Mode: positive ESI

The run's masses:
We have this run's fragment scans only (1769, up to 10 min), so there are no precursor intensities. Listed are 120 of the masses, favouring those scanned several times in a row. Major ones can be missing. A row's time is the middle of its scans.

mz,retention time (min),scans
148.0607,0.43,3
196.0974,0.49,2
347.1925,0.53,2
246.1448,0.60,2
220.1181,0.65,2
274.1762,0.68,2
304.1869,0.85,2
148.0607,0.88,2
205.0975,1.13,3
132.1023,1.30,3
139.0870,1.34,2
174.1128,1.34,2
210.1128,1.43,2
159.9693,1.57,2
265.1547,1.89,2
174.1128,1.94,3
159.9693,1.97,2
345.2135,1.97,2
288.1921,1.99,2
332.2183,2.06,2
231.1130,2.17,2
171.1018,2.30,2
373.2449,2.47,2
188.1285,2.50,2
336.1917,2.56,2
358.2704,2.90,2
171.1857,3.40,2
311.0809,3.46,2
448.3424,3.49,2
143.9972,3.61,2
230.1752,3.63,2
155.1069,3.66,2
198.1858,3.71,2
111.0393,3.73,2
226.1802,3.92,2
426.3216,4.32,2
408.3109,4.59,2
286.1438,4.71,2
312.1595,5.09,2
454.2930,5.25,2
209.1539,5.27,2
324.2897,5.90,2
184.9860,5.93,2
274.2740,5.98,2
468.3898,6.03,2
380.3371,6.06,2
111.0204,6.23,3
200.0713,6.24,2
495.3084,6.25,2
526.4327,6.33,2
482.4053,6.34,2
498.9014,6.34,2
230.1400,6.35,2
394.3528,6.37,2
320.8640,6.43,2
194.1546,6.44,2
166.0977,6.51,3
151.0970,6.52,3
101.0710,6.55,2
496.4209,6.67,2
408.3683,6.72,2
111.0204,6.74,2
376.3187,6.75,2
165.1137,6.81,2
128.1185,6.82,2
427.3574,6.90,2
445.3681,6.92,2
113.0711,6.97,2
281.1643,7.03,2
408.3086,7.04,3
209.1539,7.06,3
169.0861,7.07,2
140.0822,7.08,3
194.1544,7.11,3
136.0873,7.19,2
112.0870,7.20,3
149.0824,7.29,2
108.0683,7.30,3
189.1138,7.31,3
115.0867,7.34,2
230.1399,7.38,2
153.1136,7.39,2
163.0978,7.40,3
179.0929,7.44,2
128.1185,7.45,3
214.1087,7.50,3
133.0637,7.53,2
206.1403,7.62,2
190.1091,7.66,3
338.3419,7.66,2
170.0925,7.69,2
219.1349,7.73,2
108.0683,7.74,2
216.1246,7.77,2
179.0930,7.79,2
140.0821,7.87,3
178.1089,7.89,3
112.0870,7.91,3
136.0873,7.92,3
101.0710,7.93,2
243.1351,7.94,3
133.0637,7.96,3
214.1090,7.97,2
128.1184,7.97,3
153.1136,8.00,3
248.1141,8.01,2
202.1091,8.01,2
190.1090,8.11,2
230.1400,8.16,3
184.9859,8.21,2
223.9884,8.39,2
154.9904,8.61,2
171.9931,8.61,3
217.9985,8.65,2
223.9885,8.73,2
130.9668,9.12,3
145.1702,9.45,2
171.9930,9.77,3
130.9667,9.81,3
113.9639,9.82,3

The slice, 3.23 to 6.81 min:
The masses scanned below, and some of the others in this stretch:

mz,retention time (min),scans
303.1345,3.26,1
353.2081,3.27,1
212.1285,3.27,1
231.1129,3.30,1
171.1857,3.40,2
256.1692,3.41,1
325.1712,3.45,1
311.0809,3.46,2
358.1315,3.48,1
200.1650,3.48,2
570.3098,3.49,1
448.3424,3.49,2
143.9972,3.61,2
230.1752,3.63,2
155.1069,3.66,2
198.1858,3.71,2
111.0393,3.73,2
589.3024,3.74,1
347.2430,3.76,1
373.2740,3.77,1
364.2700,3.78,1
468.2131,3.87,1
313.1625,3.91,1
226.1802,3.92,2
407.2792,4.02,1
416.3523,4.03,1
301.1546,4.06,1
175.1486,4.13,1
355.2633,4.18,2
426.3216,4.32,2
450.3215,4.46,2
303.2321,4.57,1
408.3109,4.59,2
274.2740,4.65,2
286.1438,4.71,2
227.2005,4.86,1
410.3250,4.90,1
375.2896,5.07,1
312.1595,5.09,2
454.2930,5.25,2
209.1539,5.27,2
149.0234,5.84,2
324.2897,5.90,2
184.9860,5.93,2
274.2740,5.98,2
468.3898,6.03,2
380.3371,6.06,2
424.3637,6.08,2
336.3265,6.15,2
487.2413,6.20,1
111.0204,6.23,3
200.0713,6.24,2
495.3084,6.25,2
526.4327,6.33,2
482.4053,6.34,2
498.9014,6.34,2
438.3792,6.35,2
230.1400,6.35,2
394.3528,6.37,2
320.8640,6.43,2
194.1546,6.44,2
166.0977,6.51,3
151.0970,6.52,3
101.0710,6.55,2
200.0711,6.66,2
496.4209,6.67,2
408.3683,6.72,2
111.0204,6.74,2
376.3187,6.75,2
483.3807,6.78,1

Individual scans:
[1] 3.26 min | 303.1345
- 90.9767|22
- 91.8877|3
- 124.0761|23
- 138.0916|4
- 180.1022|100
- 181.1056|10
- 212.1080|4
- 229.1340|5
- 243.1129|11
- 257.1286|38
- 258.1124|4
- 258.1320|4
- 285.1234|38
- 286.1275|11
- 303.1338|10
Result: The ion is C16H19N2O4+.
Peak assignments:
303.1338 C16H19N2O4+ (precursor)
285.1234 C16H17N2O3+
258.1124 C15H16NO3+
257.1286 C15H17N2O2+
243.1129 C14H15N2O2+
229.1340 C14H17N2O+
180.1022 C10H14NO2+
124.0761 C7H10NO+

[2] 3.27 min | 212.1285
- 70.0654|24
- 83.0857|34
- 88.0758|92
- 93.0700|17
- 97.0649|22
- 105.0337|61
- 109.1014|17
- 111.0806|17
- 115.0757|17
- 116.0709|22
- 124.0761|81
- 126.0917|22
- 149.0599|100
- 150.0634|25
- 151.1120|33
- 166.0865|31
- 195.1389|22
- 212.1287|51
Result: The ion is C11H18NO3+.
Peak assignments:
212.1287 C11H18NO3+ (precursor)
166.0865 C9H12NO2+
151.1120 C10H15O+
149.0599 C9H9O2+
126.0917 C7H12NO+
124.0761 C7H10NO+
116.0709 C5H10NO2+
115.0757 C6H11O2+
111.0806 C7H11O+
109.1014 C8H13+
105.0337 C7H5O+
97.0649 C6H9O+
93.0700 C7H9+
88.0758 C4H10NO+
83.0857 C6H11+
70.0654 C4H8N+

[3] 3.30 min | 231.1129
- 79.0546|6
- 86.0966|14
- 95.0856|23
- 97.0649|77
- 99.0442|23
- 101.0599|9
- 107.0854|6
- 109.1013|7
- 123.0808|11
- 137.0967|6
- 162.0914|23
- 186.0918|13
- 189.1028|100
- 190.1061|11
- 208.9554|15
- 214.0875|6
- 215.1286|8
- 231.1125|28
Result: The ion is C13H15N2O2+.
Peak assignments:
231.1125 C13H15N2O2+ (precursor)
214.0875 C13H12NO2+
189.1028 C11H13N2O+
186.0918 C12H12NO+
162.0914 C10H12NO+
137.0967 C9H13O+
123.0808 C8H11O+
107.0854 C8H11+
101.0599 C5H9O2+
99.0442 C5H7O2+
97.0649 C6H9O+
95.0856 C7H11+
79.0546 C6H7+

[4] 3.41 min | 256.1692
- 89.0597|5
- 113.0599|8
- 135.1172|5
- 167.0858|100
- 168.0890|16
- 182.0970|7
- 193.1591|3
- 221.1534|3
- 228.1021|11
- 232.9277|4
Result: The ion is C17H22NO+.
Peak assignments:
182.0970 C13H12N+
167.0858 C13H11+
135.1172 C10H15+

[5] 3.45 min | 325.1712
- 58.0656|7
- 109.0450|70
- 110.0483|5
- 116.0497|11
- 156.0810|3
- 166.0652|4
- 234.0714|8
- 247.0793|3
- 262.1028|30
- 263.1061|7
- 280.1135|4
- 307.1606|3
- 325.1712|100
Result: [M+H]+, C20H21FN2O, CN(C)CCCC1(c2ccc(F)cc2)OCc2cc(C#N)ccc21, Citalopram [level 2].
Peak assignments:
325.1712 C20H22FN2O+ (precursor)
307.1606 C20H20FN2+
280.1135 C18H15FNO+
262.1028 C18H13FN+
166.0652 C12H8N+
156.0810 C11H10N+
116.0497 C8H6N+
109.0450 C7H6F+ fluorobenzyl
58.0656 C3H8N+ dimethyliminium

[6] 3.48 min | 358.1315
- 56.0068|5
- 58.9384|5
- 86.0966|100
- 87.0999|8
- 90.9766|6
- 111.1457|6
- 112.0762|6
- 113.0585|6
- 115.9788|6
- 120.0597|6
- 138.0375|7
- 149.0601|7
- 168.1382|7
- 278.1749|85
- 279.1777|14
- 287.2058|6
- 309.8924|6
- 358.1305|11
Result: C16H24NO6S+; most likely C16H23NO6S as [M+H]+. No structure assigned.
Peak assignments:
358.1305 C16H24NO6S+ (precursor)
278.1749 C16H24NO3+
168.1382 C10H18NO+
149.0601 C9H9O2+
138.0375 C7H8NS+
112.0762 C6H10NO+
86.0966 C5H12N+
Structure candidates for C16H23NO6S [M+H]+, most likely first:
Desmethyltetrahydropiperine sulfate, O=C(CCCCc1ccc(O)c(OS(=O)(=O)O)c1)N1CCCCC1: 50%
O=C(CCCCc1ccc(OS(=O)(=O)O)c(O)c1)N1CCCCC1 (in silico): 3%
not listed: 47%

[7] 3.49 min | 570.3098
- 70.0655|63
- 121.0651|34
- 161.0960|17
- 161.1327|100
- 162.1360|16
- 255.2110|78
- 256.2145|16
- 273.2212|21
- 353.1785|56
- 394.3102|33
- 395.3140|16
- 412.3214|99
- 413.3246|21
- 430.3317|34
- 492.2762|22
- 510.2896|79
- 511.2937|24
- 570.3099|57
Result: C29H48NO8S+; most likely C29H47NO8S as [M+H]+. No structure assigned. Likely class: Steroids and steroid derivatives.
Peak assignments:
570.3099 C29H48NO8S+ (precursor)
510.2896 C27H44NO6S+
430.3317 C27H44NO3+
412.3214 C27H42NO2+
394.3102 C27H40NO+
353.1785 C19H29O4S+
273.2212 C19H29O+
255.2110 C19H27+
161.1327 C12H17+
161.0960 C11H13O+
121.0651 C8H9O+
70.0655 C4H8N+

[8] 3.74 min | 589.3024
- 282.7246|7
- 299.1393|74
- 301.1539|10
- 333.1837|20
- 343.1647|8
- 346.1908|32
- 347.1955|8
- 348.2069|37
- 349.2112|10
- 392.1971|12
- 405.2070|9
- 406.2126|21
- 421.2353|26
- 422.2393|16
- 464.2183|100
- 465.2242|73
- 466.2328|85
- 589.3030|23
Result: C33H41N4O6+; most likely C33H40N4O6 as [M+H]+. No structure assigned.
Peak assignments:
589.3030 C33H41N4O6+ (precursor)
464.2183 C26H30N3O5+
421.2353 C22H33N2O6+
406.2126 C24H28N3O3+
405.2070 C26H29O4+
392.1971 C23H26N3O3+
348.2069 C22H26N3O+
346.1908 C22H24N3O+
343.1647 C19H23N2O4+
333.1837 C21H23N3O+•
299.1393 C17H19N2O3+

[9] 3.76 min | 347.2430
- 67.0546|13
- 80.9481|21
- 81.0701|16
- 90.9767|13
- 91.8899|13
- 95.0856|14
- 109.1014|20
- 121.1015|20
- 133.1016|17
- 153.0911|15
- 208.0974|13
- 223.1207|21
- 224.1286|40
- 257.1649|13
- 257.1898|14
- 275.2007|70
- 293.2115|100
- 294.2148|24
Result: C18H35O6+; most likely C18H34O6 as [M+H]+. No structure assigned.
Peak assignments:
293.2115 C18H29O3+
275.2007 C18H27O2+
257.1898 C18H25O+
153.0911 C9H13O2+
133.1016 C10H13+
121.1015 C9H13+
109.1014 C8H13+
95.0856 C7H11+
81.0701 C6H9+
67.0546 C5H7+

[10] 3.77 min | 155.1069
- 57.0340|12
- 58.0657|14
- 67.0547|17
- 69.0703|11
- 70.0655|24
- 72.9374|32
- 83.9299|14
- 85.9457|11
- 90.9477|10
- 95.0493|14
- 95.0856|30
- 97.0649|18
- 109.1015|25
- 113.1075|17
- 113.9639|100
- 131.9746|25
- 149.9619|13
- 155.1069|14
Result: Mass differences fit CH2O2 to 109.1015, C2H4O2 to 95.0856. Fragments with one fitting formula: 113.1075 C6H13N2+, 109.1015 C8H13+, 97.0649 C6H9O+, 95.0856 C7H11+, 95.0493 C6H7O+, 69.0703 C5H9+, 67.0547 C5H7+, 57.0340 C3H5O+. No formula scored well. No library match.

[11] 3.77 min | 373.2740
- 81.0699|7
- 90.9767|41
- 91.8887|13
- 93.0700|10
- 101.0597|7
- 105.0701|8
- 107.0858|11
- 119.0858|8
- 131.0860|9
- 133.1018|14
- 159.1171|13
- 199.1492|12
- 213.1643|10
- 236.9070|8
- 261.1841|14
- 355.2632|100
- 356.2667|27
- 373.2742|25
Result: Likely cholic acid, CC(CCC(=O)O)C1CCC2C3C(O)CC4CC(O)CCC4(C)C3CC(O)C12C or a close isomer (C24H40O5, [M+H-2H2O]+).
Peak assignments:
373.2742 C24H37O3+ (precursor)
355.2632 C24H35O2+
213.1643 C16H21+
199.1492 C15H19+
159.1171 C12H15+
133.1018 C10H13+
131.0860 C10H11+
119.0858 C9H11+
107.0858 C8H11+
105.0701 C8H9+
101.0597 C5H9O2+
93.0700 C7H9+
81.0699 C6H9+
Structure candidates for C24H40O5 [M+H-2H2O]+, most likely first:
cholic acid, CC(CCC(=O)O)C1CCC2C3C(O)CC4CC(O)CCC4(C)C3CC(O)C12C: 12%
Cygnocholic acid, CC(CCC(=O)O)C1CC(O)C2C3C(O)CC4CC(O)CCC4(C)C3CCC12C: 3%
not listed: 85%

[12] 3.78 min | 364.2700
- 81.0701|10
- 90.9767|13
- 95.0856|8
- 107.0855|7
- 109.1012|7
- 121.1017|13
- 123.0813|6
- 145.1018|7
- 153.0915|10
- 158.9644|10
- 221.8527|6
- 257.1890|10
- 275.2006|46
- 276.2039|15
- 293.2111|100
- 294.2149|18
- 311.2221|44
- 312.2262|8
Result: Elutes with scan 9, and together they fit one molecule, C18H34O6, as [M+H]+ there and [M+NH4]+ here. That would make the ion C18H38NO6+.
Peak assignments:
311.2221 C18H31O4+
293.2111 C18H29O3+
275.2006 C18H27O2+
153.0915 C9H13O2+
145.1018 C11H13+
123.0813 C8H11O+
121.1017 C9H13+
109.1012 C8H13+
107.0855 C8H11+
95.0856 C7H11+
81.0701 C6H9+
Structure candidates for C18H34O6 [M+NH4]+, most likely first:
Phloionic acid, O=C(O)CCCCCCCC(O)C(O)CCCCCCCC(=O)O: 24%
CCCCCC(O)C(O)C1OC1C(O)CCCCCCCC(=O)O: 5%
not listed: 71%

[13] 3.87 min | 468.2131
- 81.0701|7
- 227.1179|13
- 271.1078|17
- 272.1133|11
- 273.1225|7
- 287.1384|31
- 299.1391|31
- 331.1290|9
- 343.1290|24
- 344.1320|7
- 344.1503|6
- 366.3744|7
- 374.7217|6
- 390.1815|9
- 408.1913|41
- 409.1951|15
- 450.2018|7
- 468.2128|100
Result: C25H30N3O6+; most likely C25H29N3O6 as [M+H]+. No structure assigned.
Peak assignments:
468.2128 C25H30N3O6+ (precursor)
450.2018 C25H28N3O5+
408.1913 C23H26N3O4+
390.1815 C23H24N3O3+
344.1503 C19H22NO5+
343.1290 C18H19N2O5+
331.1290 C17H19N2O5+
299.1391 C17H19N2O3+
272.1133 C12H18NO6+
271.1078 C15H15N2O3+
227.1179 C14H15N2O+
81.0701 C6H9+
Structure candidates for C25H29N3O6 [M+H]+, most likely first:
CCC1=C(C)C(=Cc2[nH]c(C=C3NC(=O)C(C)=C3CCC(=O)O)c(CCC(=O)O)c2C)NC1=O (in silico): 10%
CCC1=C(C)C(=O)NC1=Cc1[nH]c(C=C2NC(=O)C(C)=C2CCC(=O)O)c(CCC(=O)O)c1C (in silico): 3%
not listed: 87%

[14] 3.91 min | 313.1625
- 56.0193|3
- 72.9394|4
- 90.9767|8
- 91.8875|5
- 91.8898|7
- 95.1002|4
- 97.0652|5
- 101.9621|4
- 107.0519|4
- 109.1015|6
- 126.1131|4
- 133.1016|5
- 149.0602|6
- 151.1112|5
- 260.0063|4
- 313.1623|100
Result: The ion is C14H26NaO6+. Another ion of the same compound would help confirm this.

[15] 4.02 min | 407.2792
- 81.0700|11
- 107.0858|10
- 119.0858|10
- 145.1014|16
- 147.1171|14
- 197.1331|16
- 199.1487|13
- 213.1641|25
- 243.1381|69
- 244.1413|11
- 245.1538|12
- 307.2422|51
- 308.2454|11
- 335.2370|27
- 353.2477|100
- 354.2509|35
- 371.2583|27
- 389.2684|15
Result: Level 2: 3-alpha-7-beta-12-keto | C24H38O5 | [M+H]+ | CC(CCC(=O)O)C1CCC2C3C(O)CC4CC(O)CCC4(C)C3CC(=O)C12C.
Peak assignments:
389.2684 C24H37O4+
371.2583 C24H35O3+
353.2477 C24H33O2+
335.2370 C24H31O+
307.2422 C23H31+
245.1538 C16H21O2+
213.1641 C16H21+
199.1487 C15H19+
197.1331 C15H17+
147.1171 C11H15+
145.1014 C11H13+
119.0858 C9H11+
107.0858 C8H11+
81.0700 C6H9+

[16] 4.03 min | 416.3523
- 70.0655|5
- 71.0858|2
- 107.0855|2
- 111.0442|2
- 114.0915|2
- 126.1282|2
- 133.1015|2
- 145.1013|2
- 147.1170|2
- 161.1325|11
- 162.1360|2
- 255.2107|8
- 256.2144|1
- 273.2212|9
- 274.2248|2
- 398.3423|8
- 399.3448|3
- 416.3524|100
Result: Level 3: C27H45NO2 | [M+H]+ | Tomatidine or isomer | CC1CCC2(NC1)OC1CC3C4CCC5CC(O)CCC5(C)C4CCC3(C)C1C2C.
Peak assignments:
416.3524 C27H46NO2+ (precursor)
398.3423 C27H44NO+
273.2212 C19H29O+
255.2107 C19H27+
161.1325 C12H17+
147.1170 C11H15+
145.1013 C11H13+
126.1282 C8H16N+
114.0915 C6H12NO+
107.0855 C8H11+
70.0655 C4H8N+

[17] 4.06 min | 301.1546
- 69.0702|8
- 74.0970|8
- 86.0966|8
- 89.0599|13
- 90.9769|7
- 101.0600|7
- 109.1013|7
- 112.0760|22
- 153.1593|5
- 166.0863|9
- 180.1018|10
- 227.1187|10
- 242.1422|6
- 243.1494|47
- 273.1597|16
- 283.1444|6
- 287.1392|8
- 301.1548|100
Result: Tentative composition C17H21N2O3+.
Peak assignments:
301.1548 C17H21N2O3+ (precursor)
287.1392 C16H19N2O3+
283.1444 C17H19N2O2+
273.1597 C16H21N2O2+
243.1494 C15H19N2O+
242.1422 C15H18N2O+•
227.1187 C14H15N2O+
180.1018 C10H14NO2+
166.0863 C9H12NO2+
112.0760 C6H10NO+
109.1013 C8H13+
101.0600 C5H9O2+
86.0966 C5H12N+
74.0970 C4H12N+
69.0702 C5H9+

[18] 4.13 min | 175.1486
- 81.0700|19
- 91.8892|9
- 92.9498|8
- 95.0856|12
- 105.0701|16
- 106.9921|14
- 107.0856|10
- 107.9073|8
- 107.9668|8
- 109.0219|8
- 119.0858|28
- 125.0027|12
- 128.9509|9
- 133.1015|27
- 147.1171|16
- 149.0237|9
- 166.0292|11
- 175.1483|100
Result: The ion is C13H19+.
Peak assignments:
175.1483 C13H19+ (precursor)
147.1171 C11H15+
133.1015 C10H13+
119.0858 C9H11+
107.0856 C8H11+
105.0701 C8H9+
95.0856 C7H11+
81.0700 C6H9+
Structure candidates for C13H20O [M+H-H2O]+, most likely first:
2,5,5-trimethyl-1,3,6,7-tetrahydronaphthalen-2-ol, CC1(O)CC=C2C(=CCCC2(C)C)C1: 7%
1,4,4,7a-tetramethyl-2,4,5,7a-tetrahydro-1H-inden-2-ol, CC1C(O)C=C2C(C)(C)CC=CC21C: 4%
not listed: 89%

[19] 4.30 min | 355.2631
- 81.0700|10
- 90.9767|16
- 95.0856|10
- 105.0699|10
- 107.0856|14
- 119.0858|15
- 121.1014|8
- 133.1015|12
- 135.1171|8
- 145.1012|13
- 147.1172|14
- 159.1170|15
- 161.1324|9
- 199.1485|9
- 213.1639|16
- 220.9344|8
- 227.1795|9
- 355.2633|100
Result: The ion is C24H35O2+. Possibly formed in the source.
Peak assignments:
355.2633 C24H35O2+ (precursor)
227.1795 C17H23+
213.1639 C16H21+
199.1485 C15H19+
161.1324 C12H17+
159.1170 C12H15+
147.1172 C11H15+
145.1012 C11H13+
135.1171 C10H15+
133.1015 C10H13+
121.1014 C9H13+
119.0858 C9H11+
107.0856 C8H11+
105.0699 C8H9+
95.0856 C7H11+
81.0700 C6H9+

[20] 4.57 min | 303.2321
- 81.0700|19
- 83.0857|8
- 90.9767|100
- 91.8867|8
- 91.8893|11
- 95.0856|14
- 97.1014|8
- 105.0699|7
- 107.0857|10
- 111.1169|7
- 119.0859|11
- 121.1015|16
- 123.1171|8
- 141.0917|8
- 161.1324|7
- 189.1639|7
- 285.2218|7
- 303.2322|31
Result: The ion is C20H31O2+. Some main peaks are unassigned, so the spectrum may be mixed.

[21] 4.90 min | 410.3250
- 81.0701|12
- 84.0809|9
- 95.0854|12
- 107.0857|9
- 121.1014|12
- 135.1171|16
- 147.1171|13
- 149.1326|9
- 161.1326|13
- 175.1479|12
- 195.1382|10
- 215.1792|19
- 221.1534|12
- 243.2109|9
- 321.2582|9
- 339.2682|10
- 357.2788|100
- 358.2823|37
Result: Likely Deoxycholic acid, CC(CCC(=O)O)C1CCC2C3CCC4CC(O)CCC4(C)C3CC(O)C12C or a close isomer (C24H40O4, [M+NH4]+).
Peak assignments:
357.2788 C24H37O2+
339.2682 C24H35O+
321.2582 C24H33+
221.1534 C14H21O2+
215.1792 C16H23+
195.1382 C12H19O2+
175.1479 C13H19+
161.1326 C12H17+
149.1326 C11H17+
147.1171 C11H15+
135.1171 C10H15+
121.1014 C9H13+
107.0857 C8H11+
95.0854 C7H11+
81.0701 C6H9+
Structure candidates for C24H40O4 [M+NH4]+, most likely first:
Deoxycholic acid, CC(CCC(=O)O)C1CCC2C3CCC4CC(O)CCC4(C)C3CC(O)C12C: 41%
Hyodeoxycholic acid, CC(CCC(=O)O)C1CCC2C3CC(O)C4CC(O)CCC4(C)C3CCC12C: 8%
ChenoDeoxyCholic acid, CC(CCC(=O)O)C1CCC2C3C(O)CC4CC(O)CCC4(C)C3CCC12C: 8%
CC(CCC(=O)O)C1CCC2C3CCC4CC(O)CCC4(C)C3C(O)CC12C: 4%
11beta,12beta-Dihydroxy-5beta-cholan-24-oic Acid, CC(CCC(=O)O)C1CCC2C3CCC4CCCCC4(C)C3C(O)C(O)C12C: 4%
not listed: 35%

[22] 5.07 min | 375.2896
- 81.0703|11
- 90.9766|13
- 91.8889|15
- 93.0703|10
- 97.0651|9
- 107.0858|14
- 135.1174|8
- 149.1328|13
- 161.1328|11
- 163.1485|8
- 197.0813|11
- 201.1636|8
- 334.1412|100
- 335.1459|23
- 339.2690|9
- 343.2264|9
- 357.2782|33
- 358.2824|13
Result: The ion is C24H39O3+. Some main peaks are unassigned, so the spectrum may be mixed.

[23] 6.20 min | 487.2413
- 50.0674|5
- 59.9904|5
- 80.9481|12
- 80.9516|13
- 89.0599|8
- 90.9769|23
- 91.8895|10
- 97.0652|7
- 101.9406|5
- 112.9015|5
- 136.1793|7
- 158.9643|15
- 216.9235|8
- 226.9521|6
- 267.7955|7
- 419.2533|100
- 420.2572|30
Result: Fragments with one fitting formula: 97.0652 C6H9O+, 89.0599 C4H9O2+. No formula scored well. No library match.

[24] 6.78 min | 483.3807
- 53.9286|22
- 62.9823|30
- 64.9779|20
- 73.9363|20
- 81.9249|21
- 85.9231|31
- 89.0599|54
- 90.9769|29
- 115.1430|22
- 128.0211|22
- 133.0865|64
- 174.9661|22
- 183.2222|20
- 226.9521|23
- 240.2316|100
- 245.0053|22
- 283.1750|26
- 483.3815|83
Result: Fragments with one fitting formula: 133.0865 C6H13O3+, 89.0599 C4H9O2+. No formula scored well. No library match.

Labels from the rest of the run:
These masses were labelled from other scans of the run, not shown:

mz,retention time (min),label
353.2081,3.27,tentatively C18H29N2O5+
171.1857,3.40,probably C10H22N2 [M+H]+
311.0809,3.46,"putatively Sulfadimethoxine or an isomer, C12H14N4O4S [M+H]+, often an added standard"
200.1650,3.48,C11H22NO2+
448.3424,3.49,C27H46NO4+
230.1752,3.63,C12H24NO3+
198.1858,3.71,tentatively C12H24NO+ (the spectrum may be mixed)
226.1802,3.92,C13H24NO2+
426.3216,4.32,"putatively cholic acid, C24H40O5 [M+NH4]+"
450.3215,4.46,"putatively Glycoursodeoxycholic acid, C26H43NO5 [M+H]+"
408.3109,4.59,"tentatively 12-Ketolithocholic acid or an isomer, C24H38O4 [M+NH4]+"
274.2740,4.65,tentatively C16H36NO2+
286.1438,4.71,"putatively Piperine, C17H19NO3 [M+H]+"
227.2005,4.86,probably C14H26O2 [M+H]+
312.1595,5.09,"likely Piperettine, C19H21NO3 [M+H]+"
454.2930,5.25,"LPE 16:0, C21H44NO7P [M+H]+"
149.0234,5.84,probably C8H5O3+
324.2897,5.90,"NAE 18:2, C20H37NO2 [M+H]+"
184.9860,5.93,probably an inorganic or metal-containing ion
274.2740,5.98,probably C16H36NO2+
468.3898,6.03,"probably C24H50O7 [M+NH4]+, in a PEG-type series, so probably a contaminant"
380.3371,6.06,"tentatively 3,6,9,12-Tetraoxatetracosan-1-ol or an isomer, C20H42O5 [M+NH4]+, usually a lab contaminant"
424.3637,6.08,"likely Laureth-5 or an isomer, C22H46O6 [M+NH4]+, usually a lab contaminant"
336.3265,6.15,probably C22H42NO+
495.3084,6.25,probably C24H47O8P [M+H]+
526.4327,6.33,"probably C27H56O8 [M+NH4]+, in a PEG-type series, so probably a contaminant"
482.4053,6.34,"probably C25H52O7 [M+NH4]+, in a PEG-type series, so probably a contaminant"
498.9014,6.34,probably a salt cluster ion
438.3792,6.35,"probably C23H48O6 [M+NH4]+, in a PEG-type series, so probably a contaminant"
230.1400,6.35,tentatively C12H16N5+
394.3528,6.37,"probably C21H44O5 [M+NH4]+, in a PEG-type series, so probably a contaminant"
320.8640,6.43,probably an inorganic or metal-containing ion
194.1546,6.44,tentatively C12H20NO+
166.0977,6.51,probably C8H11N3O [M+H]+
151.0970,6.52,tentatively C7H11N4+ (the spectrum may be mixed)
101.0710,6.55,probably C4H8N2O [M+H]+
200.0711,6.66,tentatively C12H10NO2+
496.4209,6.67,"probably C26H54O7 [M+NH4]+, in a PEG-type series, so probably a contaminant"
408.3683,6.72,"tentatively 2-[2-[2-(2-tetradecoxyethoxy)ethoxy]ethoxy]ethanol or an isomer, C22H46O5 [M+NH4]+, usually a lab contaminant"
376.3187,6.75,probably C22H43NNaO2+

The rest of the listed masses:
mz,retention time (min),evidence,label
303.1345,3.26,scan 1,C16H19N2O4+
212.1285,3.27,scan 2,C11H18NO3+
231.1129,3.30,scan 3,C13H15N2O2+
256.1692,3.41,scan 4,C17H22NO+
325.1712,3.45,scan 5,"putatively Citalopram, C20H21FN2O [M+H]+"
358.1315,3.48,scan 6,probably C16H23NO6S [M+H]+
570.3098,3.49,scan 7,probably C29H47NO8S [M+H]+
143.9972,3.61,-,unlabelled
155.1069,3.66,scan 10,unlabelled
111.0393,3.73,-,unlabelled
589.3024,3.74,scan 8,probably C33H40N4O6 [M+H]+
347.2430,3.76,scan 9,probably C18H34O6 [M+H]+
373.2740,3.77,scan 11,"likely cholic acid or an isomer, C24H40O5 [M+H-2H2O]+"
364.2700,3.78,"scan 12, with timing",probably [M+NH4]+ of the molecule that gives 347.2430 (C18H34O6)
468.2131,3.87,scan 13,probably C25H29N3O6 [M+H]+
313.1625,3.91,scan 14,probably C14H26NaO6+
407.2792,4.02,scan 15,"putatively 3-alpha-7-beta-12-keto, C24H38O5 [M+H]+"
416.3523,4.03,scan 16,"tentatively Tomatidine or an isomer, C27H45NO2 [M+H]+"
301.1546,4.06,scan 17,tentatively C17H21N2O3+
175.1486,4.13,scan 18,C13H19+
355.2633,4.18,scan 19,C24H35O2+
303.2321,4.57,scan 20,probably C20H31O2+ (the spectrum may be mixed)
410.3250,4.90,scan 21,"likely Deoxycholic acid or an isomer, C24H40O4 [M+NH4]+"
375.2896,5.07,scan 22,probably C24H39O3+ (the spectrum may be mixed)
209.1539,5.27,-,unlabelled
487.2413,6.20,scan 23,unlabelled
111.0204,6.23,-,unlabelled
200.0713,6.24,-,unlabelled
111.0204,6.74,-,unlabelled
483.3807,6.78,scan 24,unlabelled

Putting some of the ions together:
- At 3.76 min, 2 masses probably come from one molecule, C18H34O6: 347.2430 [M+H]+ and 364.2700 [M+NH4]+.